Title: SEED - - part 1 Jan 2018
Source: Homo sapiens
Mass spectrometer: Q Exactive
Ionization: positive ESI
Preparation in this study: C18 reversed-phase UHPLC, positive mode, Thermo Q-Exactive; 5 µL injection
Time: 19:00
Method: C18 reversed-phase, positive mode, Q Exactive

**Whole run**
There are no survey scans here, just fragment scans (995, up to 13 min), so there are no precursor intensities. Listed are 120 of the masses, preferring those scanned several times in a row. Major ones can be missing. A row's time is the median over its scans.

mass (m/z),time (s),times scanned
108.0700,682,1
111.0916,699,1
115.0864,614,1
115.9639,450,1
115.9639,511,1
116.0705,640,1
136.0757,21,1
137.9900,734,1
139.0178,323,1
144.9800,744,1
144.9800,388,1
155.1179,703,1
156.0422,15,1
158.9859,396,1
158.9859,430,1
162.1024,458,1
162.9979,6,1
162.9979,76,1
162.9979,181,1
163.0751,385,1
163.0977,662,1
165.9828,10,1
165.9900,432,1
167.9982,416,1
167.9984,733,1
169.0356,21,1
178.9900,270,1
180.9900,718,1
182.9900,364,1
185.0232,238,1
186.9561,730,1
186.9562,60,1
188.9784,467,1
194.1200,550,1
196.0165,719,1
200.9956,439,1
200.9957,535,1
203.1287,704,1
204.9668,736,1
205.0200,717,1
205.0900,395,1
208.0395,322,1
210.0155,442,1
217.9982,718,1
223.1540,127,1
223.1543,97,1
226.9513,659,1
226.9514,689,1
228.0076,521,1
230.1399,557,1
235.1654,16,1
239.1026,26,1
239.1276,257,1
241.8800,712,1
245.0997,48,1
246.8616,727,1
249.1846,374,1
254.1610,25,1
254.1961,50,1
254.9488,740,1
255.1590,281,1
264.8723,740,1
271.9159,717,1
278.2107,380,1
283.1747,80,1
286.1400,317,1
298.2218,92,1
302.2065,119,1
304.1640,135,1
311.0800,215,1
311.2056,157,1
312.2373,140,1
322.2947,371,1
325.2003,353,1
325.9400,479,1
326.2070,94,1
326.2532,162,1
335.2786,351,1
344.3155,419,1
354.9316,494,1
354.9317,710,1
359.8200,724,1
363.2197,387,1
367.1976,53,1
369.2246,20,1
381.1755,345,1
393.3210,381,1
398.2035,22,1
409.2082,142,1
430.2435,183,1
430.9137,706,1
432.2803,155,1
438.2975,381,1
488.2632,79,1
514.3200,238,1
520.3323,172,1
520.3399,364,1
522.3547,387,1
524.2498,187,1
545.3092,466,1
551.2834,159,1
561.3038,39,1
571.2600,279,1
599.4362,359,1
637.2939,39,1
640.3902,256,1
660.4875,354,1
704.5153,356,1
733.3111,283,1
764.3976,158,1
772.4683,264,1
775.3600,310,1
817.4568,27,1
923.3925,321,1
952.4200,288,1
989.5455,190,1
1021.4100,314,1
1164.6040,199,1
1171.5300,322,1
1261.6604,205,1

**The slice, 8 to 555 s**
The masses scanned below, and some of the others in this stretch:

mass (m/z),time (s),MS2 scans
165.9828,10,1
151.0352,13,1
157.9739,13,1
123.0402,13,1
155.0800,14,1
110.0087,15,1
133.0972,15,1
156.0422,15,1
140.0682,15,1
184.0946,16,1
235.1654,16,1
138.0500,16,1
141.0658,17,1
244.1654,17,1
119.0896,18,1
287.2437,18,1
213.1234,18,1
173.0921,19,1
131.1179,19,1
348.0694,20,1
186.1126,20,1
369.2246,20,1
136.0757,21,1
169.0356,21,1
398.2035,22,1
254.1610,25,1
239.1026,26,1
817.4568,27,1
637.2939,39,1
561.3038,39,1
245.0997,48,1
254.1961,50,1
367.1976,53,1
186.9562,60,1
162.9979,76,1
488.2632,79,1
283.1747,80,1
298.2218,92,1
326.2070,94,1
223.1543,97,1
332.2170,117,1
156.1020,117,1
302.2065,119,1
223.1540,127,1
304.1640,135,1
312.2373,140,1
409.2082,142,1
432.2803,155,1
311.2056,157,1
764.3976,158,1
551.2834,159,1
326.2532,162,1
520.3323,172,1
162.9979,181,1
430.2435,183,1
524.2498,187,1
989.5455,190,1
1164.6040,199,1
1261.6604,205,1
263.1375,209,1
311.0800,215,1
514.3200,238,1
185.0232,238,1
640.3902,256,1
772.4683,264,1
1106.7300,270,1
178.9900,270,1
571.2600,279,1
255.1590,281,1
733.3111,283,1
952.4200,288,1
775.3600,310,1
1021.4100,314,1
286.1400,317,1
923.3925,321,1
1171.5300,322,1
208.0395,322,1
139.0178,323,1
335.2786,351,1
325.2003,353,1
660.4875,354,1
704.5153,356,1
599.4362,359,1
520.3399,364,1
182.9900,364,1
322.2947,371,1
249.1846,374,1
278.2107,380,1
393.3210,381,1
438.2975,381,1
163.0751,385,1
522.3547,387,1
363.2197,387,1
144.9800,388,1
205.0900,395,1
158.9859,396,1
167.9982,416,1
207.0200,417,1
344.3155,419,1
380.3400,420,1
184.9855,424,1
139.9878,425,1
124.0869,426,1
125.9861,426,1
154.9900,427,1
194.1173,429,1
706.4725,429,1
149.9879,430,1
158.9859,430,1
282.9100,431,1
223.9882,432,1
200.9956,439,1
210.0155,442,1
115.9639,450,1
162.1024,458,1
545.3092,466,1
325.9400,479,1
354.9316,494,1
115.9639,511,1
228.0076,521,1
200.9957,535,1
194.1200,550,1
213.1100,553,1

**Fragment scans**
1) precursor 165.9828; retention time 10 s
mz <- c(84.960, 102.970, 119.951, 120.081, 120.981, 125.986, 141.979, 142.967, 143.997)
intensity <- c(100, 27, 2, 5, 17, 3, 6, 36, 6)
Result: Likely inorganic or metal-containing ion. (p = 0.80)

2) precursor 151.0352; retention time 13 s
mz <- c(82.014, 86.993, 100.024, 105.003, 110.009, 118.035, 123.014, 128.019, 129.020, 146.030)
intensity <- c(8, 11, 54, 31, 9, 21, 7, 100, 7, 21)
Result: Likely magnesium adduct ion: MgC5H7N2O2+. (p = 0.79)

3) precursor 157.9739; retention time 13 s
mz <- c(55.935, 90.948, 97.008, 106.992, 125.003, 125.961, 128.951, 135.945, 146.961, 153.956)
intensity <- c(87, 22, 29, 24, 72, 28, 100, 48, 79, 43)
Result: Likely inorganic or metal-containing ion. (p = 0.80)

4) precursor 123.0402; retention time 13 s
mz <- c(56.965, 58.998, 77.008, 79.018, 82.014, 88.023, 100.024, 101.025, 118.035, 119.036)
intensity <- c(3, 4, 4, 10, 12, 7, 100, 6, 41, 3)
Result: Likely magnesium adduct ion: MgC4H7N2O+. (p = 0.89)

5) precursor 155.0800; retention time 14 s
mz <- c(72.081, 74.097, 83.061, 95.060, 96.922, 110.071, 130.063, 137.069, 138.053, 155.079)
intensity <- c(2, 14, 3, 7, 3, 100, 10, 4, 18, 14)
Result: Tentative composition C5H12N2NaO2+.

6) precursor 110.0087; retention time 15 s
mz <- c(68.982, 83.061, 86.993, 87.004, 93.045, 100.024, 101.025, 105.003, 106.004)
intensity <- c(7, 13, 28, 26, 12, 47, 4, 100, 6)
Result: Likely magnesium adduct ion: MgC3H4NO2+. (p = 0.96)

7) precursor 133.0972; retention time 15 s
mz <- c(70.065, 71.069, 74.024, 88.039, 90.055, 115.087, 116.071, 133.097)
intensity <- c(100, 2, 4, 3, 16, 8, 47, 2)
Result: Likely Ornithine, NCCCC(N)C(=O)O (C5H12N2O2, [M+H]+). (p = 0.82). Class: Carboxylic acids and derivatives.
Candidates for C5H12N2O2 [M+H]+, with the chance of each: Ornithine, NCCCC(N)C(=O)O (0.82); other (0.18)
Peaks: 133.097 C5H13N2O2+ (precursor); 116.071 C5H10NO2+; 115.087 C5H11N2O+; 90.055 C3H8NO2+; 70.065 C4H8N+

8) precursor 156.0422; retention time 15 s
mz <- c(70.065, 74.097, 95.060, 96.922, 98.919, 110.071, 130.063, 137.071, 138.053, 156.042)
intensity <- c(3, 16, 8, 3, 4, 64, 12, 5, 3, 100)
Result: No formula scored well. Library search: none.

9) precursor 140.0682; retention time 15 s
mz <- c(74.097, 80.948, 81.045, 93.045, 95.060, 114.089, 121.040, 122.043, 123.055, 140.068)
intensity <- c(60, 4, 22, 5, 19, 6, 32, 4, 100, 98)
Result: Fragments with one fitting formula: 95.060 C5H7N2+, 81.045 C4H5N2+. No formula scored well. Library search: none.

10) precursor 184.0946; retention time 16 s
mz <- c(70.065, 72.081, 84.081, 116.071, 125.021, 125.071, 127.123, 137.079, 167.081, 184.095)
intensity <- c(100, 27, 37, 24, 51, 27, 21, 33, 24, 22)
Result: [M+Na]+ of C7H15NO3; best candidate, uncertain: Carnitine, C[N+](C)(C)CC(O)CC(=O)O. A better scan would help confirm this. (p = 0.62).
Candidates, with the chance of each: Carnitine, C[N+](C)(C)CC(O)CC(=O)O as [M+Na]+ (0.62); C[N+](C)(C)C(CO)CC(=O)[O-] as [M+Na]+ (in silico) (0.03); other (0.35)
Peaks: 184.095 C7H15NNaO3+ (precursor); 125.021 C4H6NaO3+; 116.071 C5H10NO2+; 84.081 C5H10N+; 72.081 C4H10N+; 70.065 C4H8N+

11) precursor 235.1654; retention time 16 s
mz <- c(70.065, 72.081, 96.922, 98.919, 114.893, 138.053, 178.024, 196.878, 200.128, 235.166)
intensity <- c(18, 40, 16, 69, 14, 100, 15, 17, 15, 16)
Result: Tentative composition C10H23N2O4+. Much of the strong signal is not assigned to this ion.

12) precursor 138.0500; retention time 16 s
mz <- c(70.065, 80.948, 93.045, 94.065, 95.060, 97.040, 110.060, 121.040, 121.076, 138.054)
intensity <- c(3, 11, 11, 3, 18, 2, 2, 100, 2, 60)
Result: No formula scored well. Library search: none.

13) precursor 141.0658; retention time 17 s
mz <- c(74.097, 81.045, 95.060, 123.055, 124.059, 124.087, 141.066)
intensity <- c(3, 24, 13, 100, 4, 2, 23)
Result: [M+H]+ of C6H8N2O2; best candidate, uncertain: imidazole propionate, O=C(O)CCc1c[nH]cn1. (p = 0.53).
Candidates for C6H8N2O2 [M+H]+, with the chance of each: imidazole propionate, O=C(O)CCc1c[nH]cn1 (0.53); 2-(1,2-dihydropyrazin-2-yl)acetic acid, O=C(O)CC1C=NC=CN1 (0.05); other (0.42)
Peaks: 141.066 C6H9N2O2+ (precursor); 123.055 C6H7N2O+; 95.060 C5H7N2+; 81.045 C4H5N2+

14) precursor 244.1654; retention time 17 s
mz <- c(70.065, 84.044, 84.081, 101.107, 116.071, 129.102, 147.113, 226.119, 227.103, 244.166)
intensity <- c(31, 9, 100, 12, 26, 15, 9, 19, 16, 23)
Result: Tentatively Lysylproline, NCCCCC(N)C(=O)N1CCCC1C(=O)O or a related isomer (C11H21N3O3, [M+H]+). (p = 0.67).
Peaks: 244.166 C11H22N3O3+ (precursor); 147.113 C6H15N2O2+; 129.102 C6H13N2O+; 116.071 C5H10NO2+; 101.107 C5H13N2+; 84.081 C5H10N+; 84.044 C4H6NO+; 70.065 C4H8N+

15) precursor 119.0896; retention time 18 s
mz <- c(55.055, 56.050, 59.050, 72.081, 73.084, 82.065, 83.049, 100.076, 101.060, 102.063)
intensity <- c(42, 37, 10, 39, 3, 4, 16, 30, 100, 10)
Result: No formula scored well. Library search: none.

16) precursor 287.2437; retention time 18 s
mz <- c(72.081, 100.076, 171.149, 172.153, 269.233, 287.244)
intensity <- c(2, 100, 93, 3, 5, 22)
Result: Likely N1,N12-Diacetylspermine, CC(=O)NCCCNCCCCNCCCNC(C)=O (C14H30N4O2, [M+H]+). (p = 0.73). Class: Carboximidic acids and derivatives.
Candidates for C14H30N4O2 [M+H]+, with the chance of each: N1,N12-Diacetylspermine, CC(=O)NCCCNCCCCNCCCNC(C)=O (0.73); other (0.27)
Peaks: 287.244 C14H31N4O2+ (precursor); 269.233 C14H29N4O+; 171.149 C9H19N2O+ (piece *CCCCNCCCNC(C)=O); 100.076 C5H10NO+ (piece *CCCNC(C)=O)

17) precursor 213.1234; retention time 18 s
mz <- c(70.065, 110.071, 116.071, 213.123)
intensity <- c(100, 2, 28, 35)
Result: Likely Pro-Pro, O=C(O)C1CCCN1C(=O)C1CCCN1 or a close isomer (C10H16N2O3, [M+H]+). (p = 0.74). Class: Carboxylic acids and derivatives.
Peaks: 213.123 C10H17N2O3+ (precursor); 116.071 C5H10NO2+; 70.065 C4H8N+

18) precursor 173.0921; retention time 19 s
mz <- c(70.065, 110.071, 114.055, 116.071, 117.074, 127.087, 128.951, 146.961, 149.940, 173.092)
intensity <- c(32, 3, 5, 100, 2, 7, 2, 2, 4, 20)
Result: Likely Glycyl-L-proline, NCC(=O)N1CCCC1C(=O)O or a close isomer (C7H12N2O3, [M+H]+). (p = 0.89). Class: Carboxylic acids and derivatives.
Peaks: 173.092 C7H13N2O3+ (precursor); 127.087 C6H11N2O+; 116.071 C5H10NO2+; 114.055 C5H8NO2+; 70.065 C4H8N+

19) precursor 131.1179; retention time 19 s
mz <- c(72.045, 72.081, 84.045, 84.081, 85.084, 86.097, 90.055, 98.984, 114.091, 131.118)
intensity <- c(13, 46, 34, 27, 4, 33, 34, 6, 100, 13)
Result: [M+H]+ of C6H14N2O; best candidate, uncertain: N-acetylputrescine, CC(=O)NCCCCN. (p = 0.61).
Candidates for C6H14N2O [M+H]+, with the chance of each: N-acetylputrescine, CC(=O)NCCCCN (0.61); other (0.39)
Peaks: 131.118 C6H15N2O+ (precursor); 114.091 C6H12NO+; 86.097 C5H12N+; 84.081 C5H10N+; 72.081 C4H10N+; 72.045 C3H6NO+

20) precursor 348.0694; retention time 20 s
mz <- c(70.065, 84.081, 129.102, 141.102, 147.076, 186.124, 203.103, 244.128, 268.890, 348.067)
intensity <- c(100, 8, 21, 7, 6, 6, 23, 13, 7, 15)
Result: C11H19KNO9+; most likely C11H19NO9 as [M+K]+. No structure assigned. This ion alone may not settle the call. (p = 0.86).
Peaks: 348.067 C11H19KNO9+ (precursor); 84.081 C5H10N+; 70.065 C4H8N+

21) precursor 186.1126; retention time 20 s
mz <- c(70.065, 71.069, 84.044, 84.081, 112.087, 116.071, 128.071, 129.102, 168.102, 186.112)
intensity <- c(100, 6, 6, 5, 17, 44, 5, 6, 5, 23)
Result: C9H16NO3+; most likely C9H15NO3 as [M+H]+. No structure assigned. (p = 0.88). Class: Carboxylic acids and derivatives.
Candidates for C9H15NO3 [M+H]+, with the chance of each: 1-(2-methylpropanoyl)pyrrolidine-2-carboxylic acid, CC(C)C(=O)N1CCCC1C(=O)O (0.19); 2-(butanoylamino)pent-4-enoic acid, C=CCC(NC(=O)CCC)C(=O)O (0.03); other (0.78)
Peaks: 186.112 C9H16NO3+ (precursor); 168.102 C9H14NO2+; 128.071 C6H10NO2+; 116.071 C5H10NO2+; 84.081 C5H10N+; 84.044 C4H6NO+; 70.065 C4H8N+

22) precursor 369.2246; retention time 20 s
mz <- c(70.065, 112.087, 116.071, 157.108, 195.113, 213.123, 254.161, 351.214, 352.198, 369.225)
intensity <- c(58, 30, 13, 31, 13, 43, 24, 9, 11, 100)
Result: Likely H-arg-pro-pro-oh sulfate salt, NC(N)=NCCCC(N)C(=O)N1CCCC1C(=O)N1CCCC1C(=O)O or a close isomer (C16H28N6O4, [M+H]+). (p = 0.76). Class: Polypeptides.
Peaks: 369.225 C16H29N6O4+ (precursor); 352.198 C16H26N5O4+; 351.214 C16H27N6O3+; 254.161 C11H20N5O2+; 213.123 C10H17N2O3+; 195.113 C10H15N2O2+; 157.108 C6H13N4O+; 116.071 C5H10NO2+; 112.087 C5H10N3+; 70.065 C4H8N+

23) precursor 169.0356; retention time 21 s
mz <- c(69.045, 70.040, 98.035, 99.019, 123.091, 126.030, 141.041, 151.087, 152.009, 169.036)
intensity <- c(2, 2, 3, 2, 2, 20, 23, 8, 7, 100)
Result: Likely Uric acid, O=c1[nH]c(=O)c2[nH]c(O)nc2[nH]1 (C5H4N4O3, [M+H]+). (p = 0.87). Class: Imidazopyrimidines.
Candidates for C5H4N4O3 [M+H]+, with the chance of each: Uric acid, O=c1[nH]c(=O)c2[nH]c(O)nc2[nH]1 (0.87); 2,4-dihydro-1H-pyrazolo[4,3-d]pyrimidine-3,5,7-trione, O=c1[nH]c(=O)c2[nH][nH]c(=O)c2[nH]1 (0.04); other (0.09)
Peaks: 169.036 C5H5N4O3+ (precursor); 141.041 C4H5N4O2+; 126.030 C4H4N3O2+; 99.019 C3H3N2O2+; 98.035 C3H4N3O+; 69.045 C3H5N2+

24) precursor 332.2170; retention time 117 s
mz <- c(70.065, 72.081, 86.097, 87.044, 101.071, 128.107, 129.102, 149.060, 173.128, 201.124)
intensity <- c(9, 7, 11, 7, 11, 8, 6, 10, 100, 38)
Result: C15H30N3O5+; most likely C15H29N3O5 as [M+H]+. No structure assigned. (p = 0.97).
Candidates for C15H29N3O5 [M+H]+, with the chance of each: Thr-Val-Leu, CC(C)CC(NC(=O)C(NC(=O)C(N)C(C)O)C(C)C)C(=O)O (0.21); Thr-Val-Ile, CCC(C)C(NC(=O)C(NC(=O)C(N)C(C)O)C(C)C)C(=O)O (0.09); other (0.70)
Peaks: 201.124 C9H17N2O3+; 173.128 C8H17N2O2+; 149.060 C9H9O2+; 129.102 C6H13N2O+; 128.107 C7H14NO+; 101.071 C4H9N2O+; 87.044 C4H7O2+; 86.097 C5H12N+; 72.081 C4H10N+; 70.065 C4H8N+

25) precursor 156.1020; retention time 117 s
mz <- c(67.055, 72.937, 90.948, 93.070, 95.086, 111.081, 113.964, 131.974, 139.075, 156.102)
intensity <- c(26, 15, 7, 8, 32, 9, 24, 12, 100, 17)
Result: Tentative composition C8H14NO2+. This ion alone may not settle the call. (p = 0.79).
Peaks: 156.102 C8H14NO2+ (precursor); 139.075 C8H11O2+; 111.081 C7H11O+; 95.086 C7H11+; 93.070 C7H9+; 67.055 C5H7+

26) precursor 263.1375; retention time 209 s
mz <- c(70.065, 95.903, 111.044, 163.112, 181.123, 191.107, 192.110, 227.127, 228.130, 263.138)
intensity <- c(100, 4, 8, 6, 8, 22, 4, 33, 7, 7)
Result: Fragments with one fitting formula: 163.112 C11H15O+, 111.044 C6H7O2+, 70.065 C4H8N+. Commonly read as 70.065 (proline immonium), though other structures fit. No formula scored well. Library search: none.

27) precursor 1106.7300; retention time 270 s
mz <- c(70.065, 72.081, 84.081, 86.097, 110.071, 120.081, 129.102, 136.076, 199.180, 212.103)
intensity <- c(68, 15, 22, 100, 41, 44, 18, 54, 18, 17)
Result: Fragments with one fitting formula: 136.076 C8H10NO+, 129.102 C6H13N2O+, 120.081 C8H10N+, 110.071 C5H8N3+, 86.097 C5H12N+, 84.081 C5H10N+, 72.081 C4H10N+, 70.065 C4H8N+. Commonly read as 136.076 (tyrosine immonium), 120.081 (phenylalanine immonium), 110.071 (histidine immonium), though other structures fit. No formula scored well. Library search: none.

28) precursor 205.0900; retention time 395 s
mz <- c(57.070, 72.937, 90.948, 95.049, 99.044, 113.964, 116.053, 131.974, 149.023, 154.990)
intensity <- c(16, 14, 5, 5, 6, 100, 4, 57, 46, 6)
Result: Fragments with one fitting formula: 99.044 C5H7O2+, 57.070 C4H9+. No formula scored well. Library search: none.

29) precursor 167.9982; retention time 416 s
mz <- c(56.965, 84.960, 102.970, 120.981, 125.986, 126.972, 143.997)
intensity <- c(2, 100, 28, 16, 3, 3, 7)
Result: Likely inorganic or metal-containing ion. (p = 0.80)

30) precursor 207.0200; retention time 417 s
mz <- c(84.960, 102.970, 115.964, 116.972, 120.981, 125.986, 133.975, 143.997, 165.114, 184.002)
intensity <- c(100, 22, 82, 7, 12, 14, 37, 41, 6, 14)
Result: Likely inorganic or metal-containing ion. (p = 0.80)

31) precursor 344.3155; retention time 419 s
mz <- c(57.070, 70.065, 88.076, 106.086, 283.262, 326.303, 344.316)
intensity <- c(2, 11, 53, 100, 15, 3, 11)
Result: Likely N,N-bis(2-hydroxyethyl)hexadecanamide, CCCCCCCCCCCCCCCC(=O)N(CCO)CCO or a close isomer (C20H41NO3, [M+H]+). (p = 0.78).
Peaks: 344.316 C20H42NO3+ (precursor); 283.262 C18H35O2+; 106.086 C4H12NO2+; 88.076 C4H10NO+; 70.065 C4H8N+

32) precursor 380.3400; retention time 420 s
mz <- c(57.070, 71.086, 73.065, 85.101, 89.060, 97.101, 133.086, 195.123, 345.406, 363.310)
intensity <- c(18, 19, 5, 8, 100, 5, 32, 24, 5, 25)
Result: Fragments with one fitting formula: 133.086 C6H13O3+, 89.060 C4H9O2+, 85.101 C6H13+, 71.086 C5H11+, 57.070 C4H9+. Commonly read as 133.086 (polyethylene glycol unit), 89.060 (polyethylene glycol unit), though other structures fit. No formula scored well. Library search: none.

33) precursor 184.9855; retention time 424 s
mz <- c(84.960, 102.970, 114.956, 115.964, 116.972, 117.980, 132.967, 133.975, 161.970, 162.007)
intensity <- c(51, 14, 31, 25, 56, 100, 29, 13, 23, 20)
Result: Likely inorganic or metal-containing ion. (p = 0.80)

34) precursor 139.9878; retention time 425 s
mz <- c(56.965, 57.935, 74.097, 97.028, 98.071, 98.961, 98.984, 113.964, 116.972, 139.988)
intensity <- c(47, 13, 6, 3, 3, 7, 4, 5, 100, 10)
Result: Likely inorganic or metal-containing ion. (p = 0.80)

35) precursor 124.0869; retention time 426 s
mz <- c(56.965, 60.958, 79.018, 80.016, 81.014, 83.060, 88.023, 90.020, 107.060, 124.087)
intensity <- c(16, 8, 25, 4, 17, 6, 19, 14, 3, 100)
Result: Tentative composition C6H10N3+.

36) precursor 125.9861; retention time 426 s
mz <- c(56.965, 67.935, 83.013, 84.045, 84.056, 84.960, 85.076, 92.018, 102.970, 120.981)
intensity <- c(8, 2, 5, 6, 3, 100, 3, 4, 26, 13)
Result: Likely calcium adduct ion: CaC3H4NO2+. (p = 0.65)

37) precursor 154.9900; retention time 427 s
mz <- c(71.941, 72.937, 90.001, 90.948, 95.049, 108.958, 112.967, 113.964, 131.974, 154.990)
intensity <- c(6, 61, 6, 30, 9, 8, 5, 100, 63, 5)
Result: Likely inorganic or metal-containing ion. (p = 0.80)

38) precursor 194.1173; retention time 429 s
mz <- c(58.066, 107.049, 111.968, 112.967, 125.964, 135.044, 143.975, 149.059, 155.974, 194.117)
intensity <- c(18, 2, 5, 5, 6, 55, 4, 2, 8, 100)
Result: The ion is C11H16NO2+. A better scan would help confirm this. (p = 0.95).
Peaks: 194.117 C11H16NO2+ (precursor); 135.044 C8H7O2+; 107.049 C7H7O+; 58.066 C3H8N+

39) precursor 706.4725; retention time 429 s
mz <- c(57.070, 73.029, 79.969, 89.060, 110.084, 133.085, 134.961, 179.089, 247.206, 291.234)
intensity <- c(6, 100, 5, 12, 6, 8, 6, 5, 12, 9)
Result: C36H68NO12+; most likely C36H64O12 as [M+NH4]+. No structure assigned. A better scan would help confirm this. (p = 0.85).
Candidates for C36H64O12 [M+NH4]+, with the chance of each: CCCCCCCCCc1ccc(OCCOCCOCCOCCOCCOCCOCCOCCOCCOCCOC=O)cc1 (in silico) (0.12); CCCCCCCCCc1ccc(OCCOCCOCCOCCOCCOCCOCCOCCOCCOCC(=O)OC)cc1 (0.06); CCCCCCCCCc1ccc(OCCOCCOCCOCCOCCOCCOCCOCCOCCOCCC(=O)O)cc1 (0.06); other (0.76)
Peaks: 247.206 C17H27O+; 133.085 C6H13O3+; 89.060 C4H9O2+; 73.029 C3H5O2+; 57.070 C4H9+

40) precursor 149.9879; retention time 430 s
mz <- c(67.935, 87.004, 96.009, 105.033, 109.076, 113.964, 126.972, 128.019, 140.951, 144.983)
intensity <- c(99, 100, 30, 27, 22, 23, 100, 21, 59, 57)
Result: Likely inorganic or metal-containing ion. A better scan would help confirm this. (p = 0.78)

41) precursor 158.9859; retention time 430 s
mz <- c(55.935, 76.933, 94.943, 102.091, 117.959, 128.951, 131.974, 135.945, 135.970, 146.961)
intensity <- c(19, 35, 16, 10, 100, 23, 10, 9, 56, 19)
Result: Likely inorganic or metal-containing ion. (p = 0.80)

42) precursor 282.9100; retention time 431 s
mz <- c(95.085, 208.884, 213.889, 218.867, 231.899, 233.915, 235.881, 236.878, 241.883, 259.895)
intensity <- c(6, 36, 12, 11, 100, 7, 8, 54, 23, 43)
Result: Likely inorganic or metal-containing ion. (p = 0.80)

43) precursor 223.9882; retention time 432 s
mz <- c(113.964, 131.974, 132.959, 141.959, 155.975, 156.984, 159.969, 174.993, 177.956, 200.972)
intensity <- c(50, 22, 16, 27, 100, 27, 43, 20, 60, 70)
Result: Likely inorganic or metal-containing ion. (p = 0.80)

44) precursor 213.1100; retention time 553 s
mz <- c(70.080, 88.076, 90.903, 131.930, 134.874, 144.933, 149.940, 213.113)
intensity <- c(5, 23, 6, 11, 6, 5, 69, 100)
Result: Likely inorganic or metal-containing ion. (p = 0.80)

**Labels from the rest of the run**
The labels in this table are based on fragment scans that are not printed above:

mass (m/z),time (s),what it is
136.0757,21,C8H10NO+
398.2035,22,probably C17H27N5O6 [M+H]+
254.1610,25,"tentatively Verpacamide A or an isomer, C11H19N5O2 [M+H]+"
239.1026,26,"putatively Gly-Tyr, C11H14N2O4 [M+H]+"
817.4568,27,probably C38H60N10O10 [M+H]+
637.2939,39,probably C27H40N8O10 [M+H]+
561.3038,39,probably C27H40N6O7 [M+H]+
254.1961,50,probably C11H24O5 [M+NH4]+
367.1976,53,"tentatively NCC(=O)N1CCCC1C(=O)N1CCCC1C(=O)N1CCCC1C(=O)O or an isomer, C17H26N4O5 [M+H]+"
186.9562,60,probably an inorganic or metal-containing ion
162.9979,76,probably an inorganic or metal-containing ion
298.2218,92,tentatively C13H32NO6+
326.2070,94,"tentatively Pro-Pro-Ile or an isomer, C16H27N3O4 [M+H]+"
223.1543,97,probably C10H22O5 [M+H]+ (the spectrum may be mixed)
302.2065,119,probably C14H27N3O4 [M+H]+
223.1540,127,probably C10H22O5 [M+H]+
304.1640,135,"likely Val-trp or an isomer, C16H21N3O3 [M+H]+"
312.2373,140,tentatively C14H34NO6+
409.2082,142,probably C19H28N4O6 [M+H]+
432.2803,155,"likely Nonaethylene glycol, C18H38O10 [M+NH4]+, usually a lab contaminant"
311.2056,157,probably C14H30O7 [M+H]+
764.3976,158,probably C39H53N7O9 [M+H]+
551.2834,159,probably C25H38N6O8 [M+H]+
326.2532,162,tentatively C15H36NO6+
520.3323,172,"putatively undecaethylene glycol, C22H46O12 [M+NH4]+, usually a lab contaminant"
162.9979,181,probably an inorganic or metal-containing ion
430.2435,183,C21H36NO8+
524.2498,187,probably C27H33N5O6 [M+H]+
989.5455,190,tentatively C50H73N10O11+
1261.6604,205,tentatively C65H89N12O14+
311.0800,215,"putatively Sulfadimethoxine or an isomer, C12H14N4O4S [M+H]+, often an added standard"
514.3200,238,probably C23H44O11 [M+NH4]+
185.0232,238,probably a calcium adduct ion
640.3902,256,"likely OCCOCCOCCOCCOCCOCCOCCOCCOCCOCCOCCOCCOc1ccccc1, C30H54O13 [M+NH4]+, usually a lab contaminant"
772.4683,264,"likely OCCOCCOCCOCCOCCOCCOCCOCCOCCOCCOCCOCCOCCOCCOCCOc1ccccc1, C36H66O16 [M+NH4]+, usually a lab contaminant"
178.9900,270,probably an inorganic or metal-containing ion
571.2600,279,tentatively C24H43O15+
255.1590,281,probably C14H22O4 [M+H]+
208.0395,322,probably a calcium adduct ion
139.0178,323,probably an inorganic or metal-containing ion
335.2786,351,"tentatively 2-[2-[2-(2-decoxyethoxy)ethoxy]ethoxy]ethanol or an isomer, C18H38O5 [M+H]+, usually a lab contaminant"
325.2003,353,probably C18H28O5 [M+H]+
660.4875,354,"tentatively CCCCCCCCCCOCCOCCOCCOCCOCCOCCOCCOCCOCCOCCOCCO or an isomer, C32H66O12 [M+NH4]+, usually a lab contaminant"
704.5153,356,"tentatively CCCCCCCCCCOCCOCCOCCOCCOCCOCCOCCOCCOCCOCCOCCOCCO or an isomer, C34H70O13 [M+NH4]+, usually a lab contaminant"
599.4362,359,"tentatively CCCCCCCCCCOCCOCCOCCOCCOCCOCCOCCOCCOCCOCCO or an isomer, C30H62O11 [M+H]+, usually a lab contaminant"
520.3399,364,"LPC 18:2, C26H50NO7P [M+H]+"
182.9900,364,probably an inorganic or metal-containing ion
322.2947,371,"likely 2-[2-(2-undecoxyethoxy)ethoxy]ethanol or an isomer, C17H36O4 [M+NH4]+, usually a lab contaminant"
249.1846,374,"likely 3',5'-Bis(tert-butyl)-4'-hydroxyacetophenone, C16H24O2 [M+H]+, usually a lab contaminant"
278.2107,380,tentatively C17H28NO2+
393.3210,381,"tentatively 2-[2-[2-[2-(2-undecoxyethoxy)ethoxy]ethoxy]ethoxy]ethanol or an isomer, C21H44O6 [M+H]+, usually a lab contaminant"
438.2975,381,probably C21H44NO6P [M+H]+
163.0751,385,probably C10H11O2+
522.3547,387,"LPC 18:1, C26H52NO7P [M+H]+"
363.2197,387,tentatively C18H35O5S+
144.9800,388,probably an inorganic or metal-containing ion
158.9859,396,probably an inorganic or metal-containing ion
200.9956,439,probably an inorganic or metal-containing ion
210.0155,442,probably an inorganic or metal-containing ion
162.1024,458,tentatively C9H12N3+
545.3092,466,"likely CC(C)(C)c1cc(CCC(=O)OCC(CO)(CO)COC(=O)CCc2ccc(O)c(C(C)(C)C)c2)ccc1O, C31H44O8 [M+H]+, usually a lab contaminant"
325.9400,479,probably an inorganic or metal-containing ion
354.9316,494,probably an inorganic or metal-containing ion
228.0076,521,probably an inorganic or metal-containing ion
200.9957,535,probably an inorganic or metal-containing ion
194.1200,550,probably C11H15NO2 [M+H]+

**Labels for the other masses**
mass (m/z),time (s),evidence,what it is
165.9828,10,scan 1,probably an inorganic or metal-containing ion
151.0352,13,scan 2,probably a magnesium adduct ion
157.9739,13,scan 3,probably an inorganic or metal-containing ion
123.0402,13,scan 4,probably a magnesium adduct ion
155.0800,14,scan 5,tentatively C5H12N2NaO2+
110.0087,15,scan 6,probably a magnesium adduct ion
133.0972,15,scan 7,"likely Ornithine, C5H12N2O2 [M+H]+"
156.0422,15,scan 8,no label
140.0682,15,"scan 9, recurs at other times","no label (perhaps background, or a peak's tail)"
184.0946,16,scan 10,"tentatively Carnitine, C7H15NO3 [M+Na]+"
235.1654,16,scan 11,tentatively C10H23N2O4+ (the spectrum may be mixed)
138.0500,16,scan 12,no label
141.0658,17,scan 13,"tentatively imidazole propionate, C6H8N2O2 [M+H]+"
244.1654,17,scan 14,"tentatively Lysylproline or an isomer, C11H21N3O3 [M+H]+"
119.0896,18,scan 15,no label
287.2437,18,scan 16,"likely N1,N12-Diacetylspermine, C14H30N4O2 [M+H]+"
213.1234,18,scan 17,"likely Pro-Pro or an isomer, C10H16N2O3 [M+H]+"
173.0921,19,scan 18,"likely Glycyl-L-proline or an isomer, C7H12N2O3 [M+H]+"
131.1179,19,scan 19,"tentatively N-acetylputrescine, C6H14N2O [M+H]+"
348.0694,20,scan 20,probably C11H19NO9 [M+K]+
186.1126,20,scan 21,probably C9H15NO3 [M+H]+
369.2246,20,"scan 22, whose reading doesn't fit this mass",no label
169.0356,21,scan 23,"likely Uric acid, C5H4N4O3 [M+H]+"
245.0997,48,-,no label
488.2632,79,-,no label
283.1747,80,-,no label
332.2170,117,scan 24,probably C15H29N3O5 [M+H]+
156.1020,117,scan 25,tentatively C8H14NO2+
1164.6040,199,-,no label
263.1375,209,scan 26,no label
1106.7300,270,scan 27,no label
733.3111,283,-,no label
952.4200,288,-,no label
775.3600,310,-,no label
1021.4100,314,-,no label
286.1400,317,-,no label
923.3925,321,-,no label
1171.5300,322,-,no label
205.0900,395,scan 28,no label
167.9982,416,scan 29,probably an inorganic or metal-containing ion
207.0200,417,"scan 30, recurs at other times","probably an inorganic or metal-containing ion (perhaps background, or a peak's tail)"
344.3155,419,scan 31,"likely N,N-bis(2-hydroxyethyl)hexadecanamide or an isomer, C20H41NO3 [M+H]+, usually a lab contaminant"
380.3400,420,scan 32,no label
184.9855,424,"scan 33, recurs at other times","probably an inorganic or metal-containing ion (perhaps background, or a peak's tail)"
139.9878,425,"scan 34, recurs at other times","probably an inorganic or metal-containing ion (perhaps background, or a peak's tail)"
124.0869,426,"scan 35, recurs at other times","tentatively C6H10N3+ (perhaps background, or a peak's tail)"
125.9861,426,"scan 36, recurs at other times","probably a calcium adduct ion (perhaps background, or a peak's tail)"
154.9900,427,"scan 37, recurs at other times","probably an inorganic or metal-containing ion (perhaps background, or a peak's tail)"
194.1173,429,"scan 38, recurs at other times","probably C11H16NO2+ (perhaps background, or a peak's tail)"
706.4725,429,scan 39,probably C36H64O12 [M+NH4]+
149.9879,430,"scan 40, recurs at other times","probably an inorganic or metal-containing ion (perhaps background, or a peak's tail)"
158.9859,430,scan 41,probably an inorganic or metal-containing ion
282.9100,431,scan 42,probably an inorganic or metal-containing ion
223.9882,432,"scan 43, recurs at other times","probably an inorganic or metal-containing ion (perhaps background, or a peak's tail)"
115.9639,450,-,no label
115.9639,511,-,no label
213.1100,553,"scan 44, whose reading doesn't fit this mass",no label